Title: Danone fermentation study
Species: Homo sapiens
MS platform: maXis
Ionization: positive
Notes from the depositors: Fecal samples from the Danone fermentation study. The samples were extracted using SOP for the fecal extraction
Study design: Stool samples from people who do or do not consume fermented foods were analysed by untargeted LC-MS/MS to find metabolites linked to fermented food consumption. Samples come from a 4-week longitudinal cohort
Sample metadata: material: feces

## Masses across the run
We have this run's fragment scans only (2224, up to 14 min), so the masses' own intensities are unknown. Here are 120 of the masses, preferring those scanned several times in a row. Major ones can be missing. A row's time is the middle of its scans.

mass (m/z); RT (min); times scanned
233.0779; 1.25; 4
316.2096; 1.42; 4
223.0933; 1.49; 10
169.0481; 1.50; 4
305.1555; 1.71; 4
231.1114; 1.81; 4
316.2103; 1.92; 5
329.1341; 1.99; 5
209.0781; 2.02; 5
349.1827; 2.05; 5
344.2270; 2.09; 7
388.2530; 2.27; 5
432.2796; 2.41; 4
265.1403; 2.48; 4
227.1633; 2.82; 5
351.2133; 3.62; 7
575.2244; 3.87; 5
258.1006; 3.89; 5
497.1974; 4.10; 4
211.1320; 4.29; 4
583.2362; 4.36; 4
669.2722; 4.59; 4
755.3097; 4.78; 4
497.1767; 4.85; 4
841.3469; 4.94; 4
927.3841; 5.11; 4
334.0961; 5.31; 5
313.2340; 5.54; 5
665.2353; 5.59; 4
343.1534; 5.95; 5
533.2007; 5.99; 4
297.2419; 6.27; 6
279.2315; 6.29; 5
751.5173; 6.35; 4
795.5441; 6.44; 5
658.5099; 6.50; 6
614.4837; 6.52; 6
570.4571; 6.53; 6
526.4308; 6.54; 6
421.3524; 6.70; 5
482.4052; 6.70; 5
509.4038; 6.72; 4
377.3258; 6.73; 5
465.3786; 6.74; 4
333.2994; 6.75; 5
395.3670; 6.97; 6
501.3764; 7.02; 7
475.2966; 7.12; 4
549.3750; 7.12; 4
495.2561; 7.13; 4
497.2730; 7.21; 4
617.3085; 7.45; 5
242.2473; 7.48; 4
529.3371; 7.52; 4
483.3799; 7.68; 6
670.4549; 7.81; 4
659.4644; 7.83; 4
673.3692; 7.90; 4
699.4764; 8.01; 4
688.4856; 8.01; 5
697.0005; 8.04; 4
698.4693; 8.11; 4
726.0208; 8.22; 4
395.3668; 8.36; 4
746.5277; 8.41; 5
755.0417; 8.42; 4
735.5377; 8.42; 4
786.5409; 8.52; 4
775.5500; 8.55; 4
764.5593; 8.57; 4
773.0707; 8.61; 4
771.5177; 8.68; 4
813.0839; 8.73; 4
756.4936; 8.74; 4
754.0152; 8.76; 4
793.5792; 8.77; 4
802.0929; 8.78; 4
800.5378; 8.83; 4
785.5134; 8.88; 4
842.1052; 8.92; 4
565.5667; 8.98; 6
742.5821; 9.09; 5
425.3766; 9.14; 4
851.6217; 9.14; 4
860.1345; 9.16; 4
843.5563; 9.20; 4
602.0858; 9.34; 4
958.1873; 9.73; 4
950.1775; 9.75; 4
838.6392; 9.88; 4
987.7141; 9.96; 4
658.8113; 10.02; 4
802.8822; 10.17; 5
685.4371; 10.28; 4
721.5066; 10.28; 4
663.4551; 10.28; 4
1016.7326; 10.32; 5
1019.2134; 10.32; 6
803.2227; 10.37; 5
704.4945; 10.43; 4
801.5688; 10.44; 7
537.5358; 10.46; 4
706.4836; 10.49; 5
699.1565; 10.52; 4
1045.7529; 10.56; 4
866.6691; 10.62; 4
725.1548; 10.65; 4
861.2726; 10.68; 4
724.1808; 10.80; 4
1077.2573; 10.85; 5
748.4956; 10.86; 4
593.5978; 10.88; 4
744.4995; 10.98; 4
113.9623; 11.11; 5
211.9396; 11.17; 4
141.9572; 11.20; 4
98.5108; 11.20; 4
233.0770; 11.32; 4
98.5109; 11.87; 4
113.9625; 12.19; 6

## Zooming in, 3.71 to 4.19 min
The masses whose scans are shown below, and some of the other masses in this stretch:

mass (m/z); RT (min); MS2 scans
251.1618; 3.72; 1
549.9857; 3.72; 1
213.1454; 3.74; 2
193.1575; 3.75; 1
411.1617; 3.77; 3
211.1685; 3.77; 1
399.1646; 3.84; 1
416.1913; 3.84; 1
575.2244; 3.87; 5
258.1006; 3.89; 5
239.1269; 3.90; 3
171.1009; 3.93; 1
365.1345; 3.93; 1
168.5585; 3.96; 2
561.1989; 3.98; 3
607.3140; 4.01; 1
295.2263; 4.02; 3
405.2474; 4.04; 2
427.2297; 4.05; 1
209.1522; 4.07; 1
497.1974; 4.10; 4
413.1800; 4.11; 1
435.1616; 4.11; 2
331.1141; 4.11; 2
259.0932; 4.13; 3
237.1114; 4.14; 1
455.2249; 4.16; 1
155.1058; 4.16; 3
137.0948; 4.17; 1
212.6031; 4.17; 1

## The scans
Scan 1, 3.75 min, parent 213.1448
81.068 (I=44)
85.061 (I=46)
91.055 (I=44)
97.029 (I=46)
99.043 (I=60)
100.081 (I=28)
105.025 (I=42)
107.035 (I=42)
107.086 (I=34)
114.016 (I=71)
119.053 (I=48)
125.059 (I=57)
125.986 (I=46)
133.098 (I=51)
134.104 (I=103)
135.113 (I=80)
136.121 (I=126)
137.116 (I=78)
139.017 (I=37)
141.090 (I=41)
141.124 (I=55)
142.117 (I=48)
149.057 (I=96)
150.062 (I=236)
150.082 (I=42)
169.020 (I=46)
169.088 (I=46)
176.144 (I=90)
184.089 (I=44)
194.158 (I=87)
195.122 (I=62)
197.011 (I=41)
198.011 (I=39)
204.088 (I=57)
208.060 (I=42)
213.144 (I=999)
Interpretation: Unknown.

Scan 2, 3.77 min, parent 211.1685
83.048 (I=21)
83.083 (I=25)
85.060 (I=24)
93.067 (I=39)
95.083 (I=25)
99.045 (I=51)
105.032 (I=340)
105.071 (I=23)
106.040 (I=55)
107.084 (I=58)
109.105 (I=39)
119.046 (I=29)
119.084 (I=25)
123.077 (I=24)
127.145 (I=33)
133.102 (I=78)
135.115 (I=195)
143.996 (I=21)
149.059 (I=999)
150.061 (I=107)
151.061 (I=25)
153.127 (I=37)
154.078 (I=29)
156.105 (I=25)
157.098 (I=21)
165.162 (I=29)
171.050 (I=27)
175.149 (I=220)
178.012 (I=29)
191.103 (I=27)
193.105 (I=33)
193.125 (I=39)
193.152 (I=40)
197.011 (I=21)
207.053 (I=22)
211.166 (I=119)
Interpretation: The ion is C13H23O2+. A better scan would help confirm this. Some main peaks are unassigned, so the spectrum may be mixed.

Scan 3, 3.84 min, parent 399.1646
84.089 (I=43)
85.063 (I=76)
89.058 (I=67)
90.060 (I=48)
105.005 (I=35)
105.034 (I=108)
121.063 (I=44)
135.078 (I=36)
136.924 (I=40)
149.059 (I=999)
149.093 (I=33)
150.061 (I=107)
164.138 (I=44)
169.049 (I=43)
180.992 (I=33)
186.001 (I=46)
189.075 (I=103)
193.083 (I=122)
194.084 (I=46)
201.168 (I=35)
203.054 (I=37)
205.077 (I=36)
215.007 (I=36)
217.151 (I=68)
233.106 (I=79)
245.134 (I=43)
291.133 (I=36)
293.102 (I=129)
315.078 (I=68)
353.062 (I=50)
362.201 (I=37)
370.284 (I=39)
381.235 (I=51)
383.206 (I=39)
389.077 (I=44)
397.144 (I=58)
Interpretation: Ion formula probably C19H27O9+. A better scan would help confirm this.

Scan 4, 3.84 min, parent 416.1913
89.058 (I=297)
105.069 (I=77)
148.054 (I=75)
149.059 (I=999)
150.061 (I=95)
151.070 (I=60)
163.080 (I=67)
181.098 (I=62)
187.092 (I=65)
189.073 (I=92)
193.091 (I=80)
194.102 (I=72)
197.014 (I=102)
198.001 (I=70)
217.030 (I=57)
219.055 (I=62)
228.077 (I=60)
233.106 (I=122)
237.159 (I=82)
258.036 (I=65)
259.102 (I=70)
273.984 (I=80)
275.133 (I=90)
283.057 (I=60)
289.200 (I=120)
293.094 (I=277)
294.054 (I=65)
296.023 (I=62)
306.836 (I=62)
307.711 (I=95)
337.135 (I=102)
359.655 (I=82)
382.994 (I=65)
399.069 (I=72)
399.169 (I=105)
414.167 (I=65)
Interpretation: Ion formula probably C20H26N5O5+. A better scan would help confirm this.
Annotated peaks: 259.102 C9H15N4O5+; 237.159 C13H21N2O2+; 233.106 C16H13N2+; 228.077 C12H10N3O2+; 194.102 C7H16NO5+; 151.070 C4H11N2O4+; 149.059 C9H9O2+

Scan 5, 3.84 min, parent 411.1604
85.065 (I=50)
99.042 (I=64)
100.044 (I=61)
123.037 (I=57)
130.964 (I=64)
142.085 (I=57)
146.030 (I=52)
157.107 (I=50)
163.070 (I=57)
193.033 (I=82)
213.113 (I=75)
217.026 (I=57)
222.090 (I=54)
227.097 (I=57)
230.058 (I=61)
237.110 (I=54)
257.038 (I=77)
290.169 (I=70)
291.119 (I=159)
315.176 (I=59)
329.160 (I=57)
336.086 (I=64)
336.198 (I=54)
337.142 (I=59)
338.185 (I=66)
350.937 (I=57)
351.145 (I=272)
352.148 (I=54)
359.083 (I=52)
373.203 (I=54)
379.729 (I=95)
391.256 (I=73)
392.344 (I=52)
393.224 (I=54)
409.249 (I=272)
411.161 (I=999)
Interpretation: Ion formula probably C18H28NaO9+. A better scan would help confirm this.

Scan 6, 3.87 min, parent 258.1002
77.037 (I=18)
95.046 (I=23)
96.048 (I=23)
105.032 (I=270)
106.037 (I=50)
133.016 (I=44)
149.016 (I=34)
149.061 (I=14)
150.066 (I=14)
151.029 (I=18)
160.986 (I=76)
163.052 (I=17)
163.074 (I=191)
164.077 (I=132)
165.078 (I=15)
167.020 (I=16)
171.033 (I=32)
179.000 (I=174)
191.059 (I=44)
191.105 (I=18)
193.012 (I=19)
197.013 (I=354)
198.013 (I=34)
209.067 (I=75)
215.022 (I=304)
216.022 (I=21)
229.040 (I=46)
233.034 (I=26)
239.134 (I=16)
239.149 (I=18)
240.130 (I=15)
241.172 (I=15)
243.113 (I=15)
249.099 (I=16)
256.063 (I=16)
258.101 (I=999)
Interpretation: Probably not a sample metabolite as such: calcium adduct ion, CaC10H20NO4+.

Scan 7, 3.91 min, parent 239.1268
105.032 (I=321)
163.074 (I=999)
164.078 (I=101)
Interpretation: C13H19O4+; most likely C13H18O4 as [M+H]+. No structure assigned. Class: Benzene and substituted derivatives. A better scan would help confirm this.
Annotated peaks: 163.074 C10H11O2+
Structure candidates for C13H18O4 [M+H]+, most likely first: 16% 1-(2-hydroxypropoxy)propan-2-yl benzoate, CC(O)COCC(C)OC(=O)c1ccccc1; 7% 1-(1-hydroxypropan-2-yloxy)propan-2-yl benzoate, CC(CO)OCC(C)OC(=O)c1ccccc1; 7% 2-(2-hydroxypropoxy)propyl benzoate, CC(O)COC(C)COC(=O)c1ccccc1; 5% 3-(3-hydroxypropoxy)propyl benzoate, O=C(OCCCOCCCO)c1ccccc1; 4% 2-(1-hydroxypropan-2-yloxy)propyl benzoate, CC(CO)OC(C)COC(=O)c1ccccc1; 61% something else

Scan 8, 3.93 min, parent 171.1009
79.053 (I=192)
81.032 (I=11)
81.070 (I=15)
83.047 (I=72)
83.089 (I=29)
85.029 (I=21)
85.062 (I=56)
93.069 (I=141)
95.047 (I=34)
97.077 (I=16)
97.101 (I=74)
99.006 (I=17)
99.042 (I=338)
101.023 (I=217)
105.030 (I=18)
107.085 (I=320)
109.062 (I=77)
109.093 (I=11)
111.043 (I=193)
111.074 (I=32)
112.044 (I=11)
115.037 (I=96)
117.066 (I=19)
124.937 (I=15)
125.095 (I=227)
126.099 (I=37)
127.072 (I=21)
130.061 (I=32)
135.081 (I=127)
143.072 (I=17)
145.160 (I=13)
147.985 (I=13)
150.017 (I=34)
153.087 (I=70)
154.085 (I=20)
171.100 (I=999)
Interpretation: C9H15O3+; most likely C9H14O3 as [M+H]+. No structure assigned. A better scan would help confirm this.
Annotated peaks: 171.100 C9H15O3+ precursor; 135.081 C9H11O+; 125.095 C8H13O+; 111.043 C6H7O2+; 107.085 C8H11+; 101.023 C4H5O3+; 97.101 C7H13+; 81.070 C6H9+
Structure candidates for C9H14O3 [M+H]+, most likely first: 8% 5-methyl-3-(2-oxobutyl)-dihydrofuran-2-one, CCC(=O)CC1CC(C)OC1=O; 3% Diffusible extracellular factor, CC(=O)C(C)CC1CCOC1=O; 3% 3-(1-Hydroxy-2-methylproyl)-4-methyl-2(5H)-furanone, CC1=C(C(O)C(C)C)C(=O)OC1; 86% something else

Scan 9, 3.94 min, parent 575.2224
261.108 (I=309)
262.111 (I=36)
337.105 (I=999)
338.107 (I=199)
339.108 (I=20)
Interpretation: Ion formula probably C31H36NaO9+.
Annotated peaks: 337.105 C18H18NaO5+

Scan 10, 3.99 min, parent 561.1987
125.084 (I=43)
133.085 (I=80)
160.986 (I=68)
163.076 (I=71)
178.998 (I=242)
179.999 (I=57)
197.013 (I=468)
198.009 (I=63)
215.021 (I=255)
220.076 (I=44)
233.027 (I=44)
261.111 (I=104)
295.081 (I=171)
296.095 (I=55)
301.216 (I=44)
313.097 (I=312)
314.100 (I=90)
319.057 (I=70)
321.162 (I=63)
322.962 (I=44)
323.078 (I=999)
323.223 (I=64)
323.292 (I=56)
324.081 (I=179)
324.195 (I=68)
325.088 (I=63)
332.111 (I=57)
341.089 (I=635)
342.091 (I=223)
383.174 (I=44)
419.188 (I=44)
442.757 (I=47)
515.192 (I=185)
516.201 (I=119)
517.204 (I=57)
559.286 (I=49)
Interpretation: Ion formula probably C29H29F4N2O5+. A better scan would help confirm this.
Annotated peaks: 516.201 C28H29F3NO5+; 515.192 C28H27F4N2O3+; 323.078 C19H10F3N2+; 261.111 C15H17O4+

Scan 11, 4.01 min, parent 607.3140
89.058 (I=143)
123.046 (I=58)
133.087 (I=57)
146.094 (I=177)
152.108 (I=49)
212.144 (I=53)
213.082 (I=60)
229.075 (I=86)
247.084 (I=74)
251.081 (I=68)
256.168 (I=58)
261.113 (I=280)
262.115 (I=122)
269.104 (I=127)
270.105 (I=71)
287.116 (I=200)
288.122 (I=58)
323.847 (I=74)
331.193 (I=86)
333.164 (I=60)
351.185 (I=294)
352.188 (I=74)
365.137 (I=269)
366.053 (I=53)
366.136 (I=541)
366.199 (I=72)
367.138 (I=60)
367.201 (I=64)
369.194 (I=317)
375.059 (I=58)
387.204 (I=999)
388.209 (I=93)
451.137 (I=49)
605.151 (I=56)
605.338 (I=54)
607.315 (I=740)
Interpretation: C33H43N4O7+; most likely C33H42N4O7 as [M+H]+. No structure assigned. Class: Tetrapyrroles and derivatives. A better scan would help confirm this.
Annotated peaks: 607.315 C33H43N4O7+ precursor; 367.201 C22H27N2O3+; 351.185 C25H23N2+; 287.116 C19H15N2O+; 251.081 C15H11N2O2+; 229.075 C16H9N2+; 213.082 C4H13N4O6+; 152.108 C9H14NO+

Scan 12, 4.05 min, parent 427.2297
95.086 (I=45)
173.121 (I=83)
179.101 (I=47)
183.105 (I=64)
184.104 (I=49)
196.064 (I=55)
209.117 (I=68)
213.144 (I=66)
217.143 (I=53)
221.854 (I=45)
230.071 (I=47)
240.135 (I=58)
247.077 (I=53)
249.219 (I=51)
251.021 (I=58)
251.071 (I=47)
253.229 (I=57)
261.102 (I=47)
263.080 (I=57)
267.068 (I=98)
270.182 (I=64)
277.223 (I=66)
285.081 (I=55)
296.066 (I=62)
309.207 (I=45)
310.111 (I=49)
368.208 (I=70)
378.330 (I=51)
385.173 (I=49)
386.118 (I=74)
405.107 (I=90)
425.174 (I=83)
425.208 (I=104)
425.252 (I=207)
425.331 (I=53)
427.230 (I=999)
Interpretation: The ion is C20H36NaO8+. This ion alone may not settle the call.

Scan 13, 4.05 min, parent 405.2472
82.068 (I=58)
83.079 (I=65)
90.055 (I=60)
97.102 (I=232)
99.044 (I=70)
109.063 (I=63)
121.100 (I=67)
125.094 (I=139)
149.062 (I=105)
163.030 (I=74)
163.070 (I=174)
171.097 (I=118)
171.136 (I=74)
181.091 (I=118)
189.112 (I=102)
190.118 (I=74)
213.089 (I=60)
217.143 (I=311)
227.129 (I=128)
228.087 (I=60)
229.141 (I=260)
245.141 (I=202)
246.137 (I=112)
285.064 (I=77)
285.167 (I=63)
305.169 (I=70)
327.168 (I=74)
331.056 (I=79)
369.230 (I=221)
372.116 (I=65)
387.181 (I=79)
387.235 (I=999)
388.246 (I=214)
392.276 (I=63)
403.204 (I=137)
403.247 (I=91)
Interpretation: The ion is C20H37O8+. A better scan would help confirm this.

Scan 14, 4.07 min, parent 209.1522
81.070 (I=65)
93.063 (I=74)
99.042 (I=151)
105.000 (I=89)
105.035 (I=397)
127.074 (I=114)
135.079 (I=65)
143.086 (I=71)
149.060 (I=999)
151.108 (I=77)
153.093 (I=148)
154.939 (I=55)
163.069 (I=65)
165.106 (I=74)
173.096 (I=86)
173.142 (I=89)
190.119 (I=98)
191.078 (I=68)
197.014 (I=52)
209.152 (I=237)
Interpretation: The ion is C13H21O2+. A better scan would help confirm this. Some main peaks are unassigned, so the spectrum may be mixed.

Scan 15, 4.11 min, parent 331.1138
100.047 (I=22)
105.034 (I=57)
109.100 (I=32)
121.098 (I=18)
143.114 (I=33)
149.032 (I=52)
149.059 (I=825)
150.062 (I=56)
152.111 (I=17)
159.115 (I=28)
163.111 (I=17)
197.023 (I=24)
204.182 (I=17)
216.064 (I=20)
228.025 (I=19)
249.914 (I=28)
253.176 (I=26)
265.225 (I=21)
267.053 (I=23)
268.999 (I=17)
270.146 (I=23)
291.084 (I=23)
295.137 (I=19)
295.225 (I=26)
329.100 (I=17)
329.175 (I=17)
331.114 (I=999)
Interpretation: Ion formula probably C16H20NaO6+. A better scan would help confirm this.
Annotated peaks: 331.114 C16H20NaO6+ precursor; 149.059 C9H9O2+; 105.034 C7H5O+

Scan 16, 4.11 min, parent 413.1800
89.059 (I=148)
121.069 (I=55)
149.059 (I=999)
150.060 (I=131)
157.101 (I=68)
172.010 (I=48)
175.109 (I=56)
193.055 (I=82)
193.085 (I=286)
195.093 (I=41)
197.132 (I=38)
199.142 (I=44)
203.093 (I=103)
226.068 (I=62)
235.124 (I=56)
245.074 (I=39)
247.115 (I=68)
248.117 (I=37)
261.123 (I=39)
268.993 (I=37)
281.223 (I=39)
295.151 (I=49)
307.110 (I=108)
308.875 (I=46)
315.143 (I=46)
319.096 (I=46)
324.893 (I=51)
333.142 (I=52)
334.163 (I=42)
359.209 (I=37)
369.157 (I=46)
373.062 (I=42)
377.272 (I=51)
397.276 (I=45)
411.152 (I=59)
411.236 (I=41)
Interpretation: Ion formula probably C21H25N4O5+. A better scan would help confirm this.
Annotated peaks: 315.143 C16H19N4O3+; 203.093 C10H11N4O+; 193.085 C11H13O3+; 157.101 C12H13+; 149.059 C9H9O2+

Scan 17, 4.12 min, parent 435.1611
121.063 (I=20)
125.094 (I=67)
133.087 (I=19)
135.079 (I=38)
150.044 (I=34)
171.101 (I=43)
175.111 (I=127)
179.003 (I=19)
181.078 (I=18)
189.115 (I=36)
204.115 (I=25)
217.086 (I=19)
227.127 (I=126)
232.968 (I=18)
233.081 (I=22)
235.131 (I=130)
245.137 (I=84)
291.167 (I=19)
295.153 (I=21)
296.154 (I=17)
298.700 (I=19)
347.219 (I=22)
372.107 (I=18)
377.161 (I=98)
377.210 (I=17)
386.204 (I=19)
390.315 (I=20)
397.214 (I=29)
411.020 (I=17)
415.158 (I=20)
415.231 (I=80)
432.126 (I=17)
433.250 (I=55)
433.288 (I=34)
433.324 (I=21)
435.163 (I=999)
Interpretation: Ion formula probably C20H28NaO9+. A better scan would help confirm this.
Annotated peaks: 435.163 C20H28NaO9+ precursor; 377.161 C20H25O7+; 245.137 C12H21O5+; 235.131 C12H20NaO3+; 233.081 C13H13O4+; 227.127 C12H19O4+; 217.086 C13H13O3+; 204.115 C13H16O2+•; 175.111 C12H15O+; 171.101 C9H15O3+; 125.094 C6H14NaO+; 121.063 C6H10NaO+

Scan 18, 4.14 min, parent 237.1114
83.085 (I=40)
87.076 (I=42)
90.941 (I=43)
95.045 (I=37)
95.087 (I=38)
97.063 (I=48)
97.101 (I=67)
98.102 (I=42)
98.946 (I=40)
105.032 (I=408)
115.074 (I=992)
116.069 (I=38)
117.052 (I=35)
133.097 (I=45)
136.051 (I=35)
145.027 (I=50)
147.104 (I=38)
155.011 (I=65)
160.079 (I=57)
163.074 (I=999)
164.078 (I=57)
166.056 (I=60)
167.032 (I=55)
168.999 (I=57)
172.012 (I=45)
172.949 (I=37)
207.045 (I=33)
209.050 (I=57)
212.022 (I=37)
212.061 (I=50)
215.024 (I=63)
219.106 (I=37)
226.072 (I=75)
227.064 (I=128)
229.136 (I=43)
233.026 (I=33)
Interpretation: The ion is C13H17O4+. A better scan would help confirm this.

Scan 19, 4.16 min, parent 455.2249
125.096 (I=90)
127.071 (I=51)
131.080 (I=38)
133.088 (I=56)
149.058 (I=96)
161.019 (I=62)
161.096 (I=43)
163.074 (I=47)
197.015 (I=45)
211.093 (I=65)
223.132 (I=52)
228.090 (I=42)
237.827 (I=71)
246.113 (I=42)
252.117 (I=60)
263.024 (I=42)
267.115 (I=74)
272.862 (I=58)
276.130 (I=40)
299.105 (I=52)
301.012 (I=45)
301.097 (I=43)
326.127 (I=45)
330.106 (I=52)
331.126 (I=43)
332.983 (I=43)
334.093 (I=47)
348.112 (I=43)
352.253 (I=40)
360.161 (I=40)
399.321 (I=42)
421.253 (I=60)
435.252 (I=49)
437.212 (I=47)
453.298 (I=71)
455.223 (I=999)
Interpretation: Ion formula probably C21H36NaO9+. A better scan would help confirm this.

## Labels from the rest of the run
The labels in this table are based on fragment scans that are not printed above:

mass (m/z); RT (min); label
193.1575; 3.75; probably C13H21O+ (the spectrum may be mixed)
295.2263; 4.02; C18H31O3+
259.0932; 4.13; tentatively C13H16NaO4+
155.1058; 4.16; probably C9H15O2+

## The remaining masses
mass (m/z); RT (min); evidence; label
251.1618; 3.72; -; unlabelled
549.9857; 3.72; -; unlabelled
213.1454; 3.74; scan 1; unlabelled
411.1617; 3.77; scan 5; tentatively C18H28NaO9+
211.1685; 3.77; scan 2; probably C13H23O2+ (the spectrum may be mixed)
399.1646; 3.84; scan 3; tentatively C19H27O9+
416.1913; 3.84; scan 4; tentatively C20H26N5O5+
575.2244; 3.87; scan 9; tentatively C31H36NaO9+
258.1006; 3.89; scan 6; probably a calcium adduct ion
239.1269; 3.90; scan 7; probably C13H18O4 [M+H]+
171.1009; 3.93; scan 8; probably C9H14O3 [M+H]+
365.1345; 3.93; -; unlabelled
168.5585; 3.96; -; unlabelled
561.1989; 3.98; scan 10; tentatively C29H29F4N2O5+
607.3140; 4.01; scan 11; probably C33H42N4O7 [M+H]+
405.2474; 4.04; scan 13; probably C20H37O8+
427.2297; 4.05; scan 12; probably C20H36NaO8+
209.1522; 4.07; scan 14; probably C13H21O2+ (the spectrum may be mixed)
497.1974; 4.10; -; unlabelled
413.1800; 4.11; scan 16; tentatively C21H25N4O5+
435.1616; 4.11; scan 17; tentatively C20H28NaO9+
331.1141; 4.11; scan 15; tentatively C16H20NaO6+
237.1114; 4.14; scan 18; probably C13H17O4+
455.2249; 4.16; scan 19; tentatively C21H36NaO9+
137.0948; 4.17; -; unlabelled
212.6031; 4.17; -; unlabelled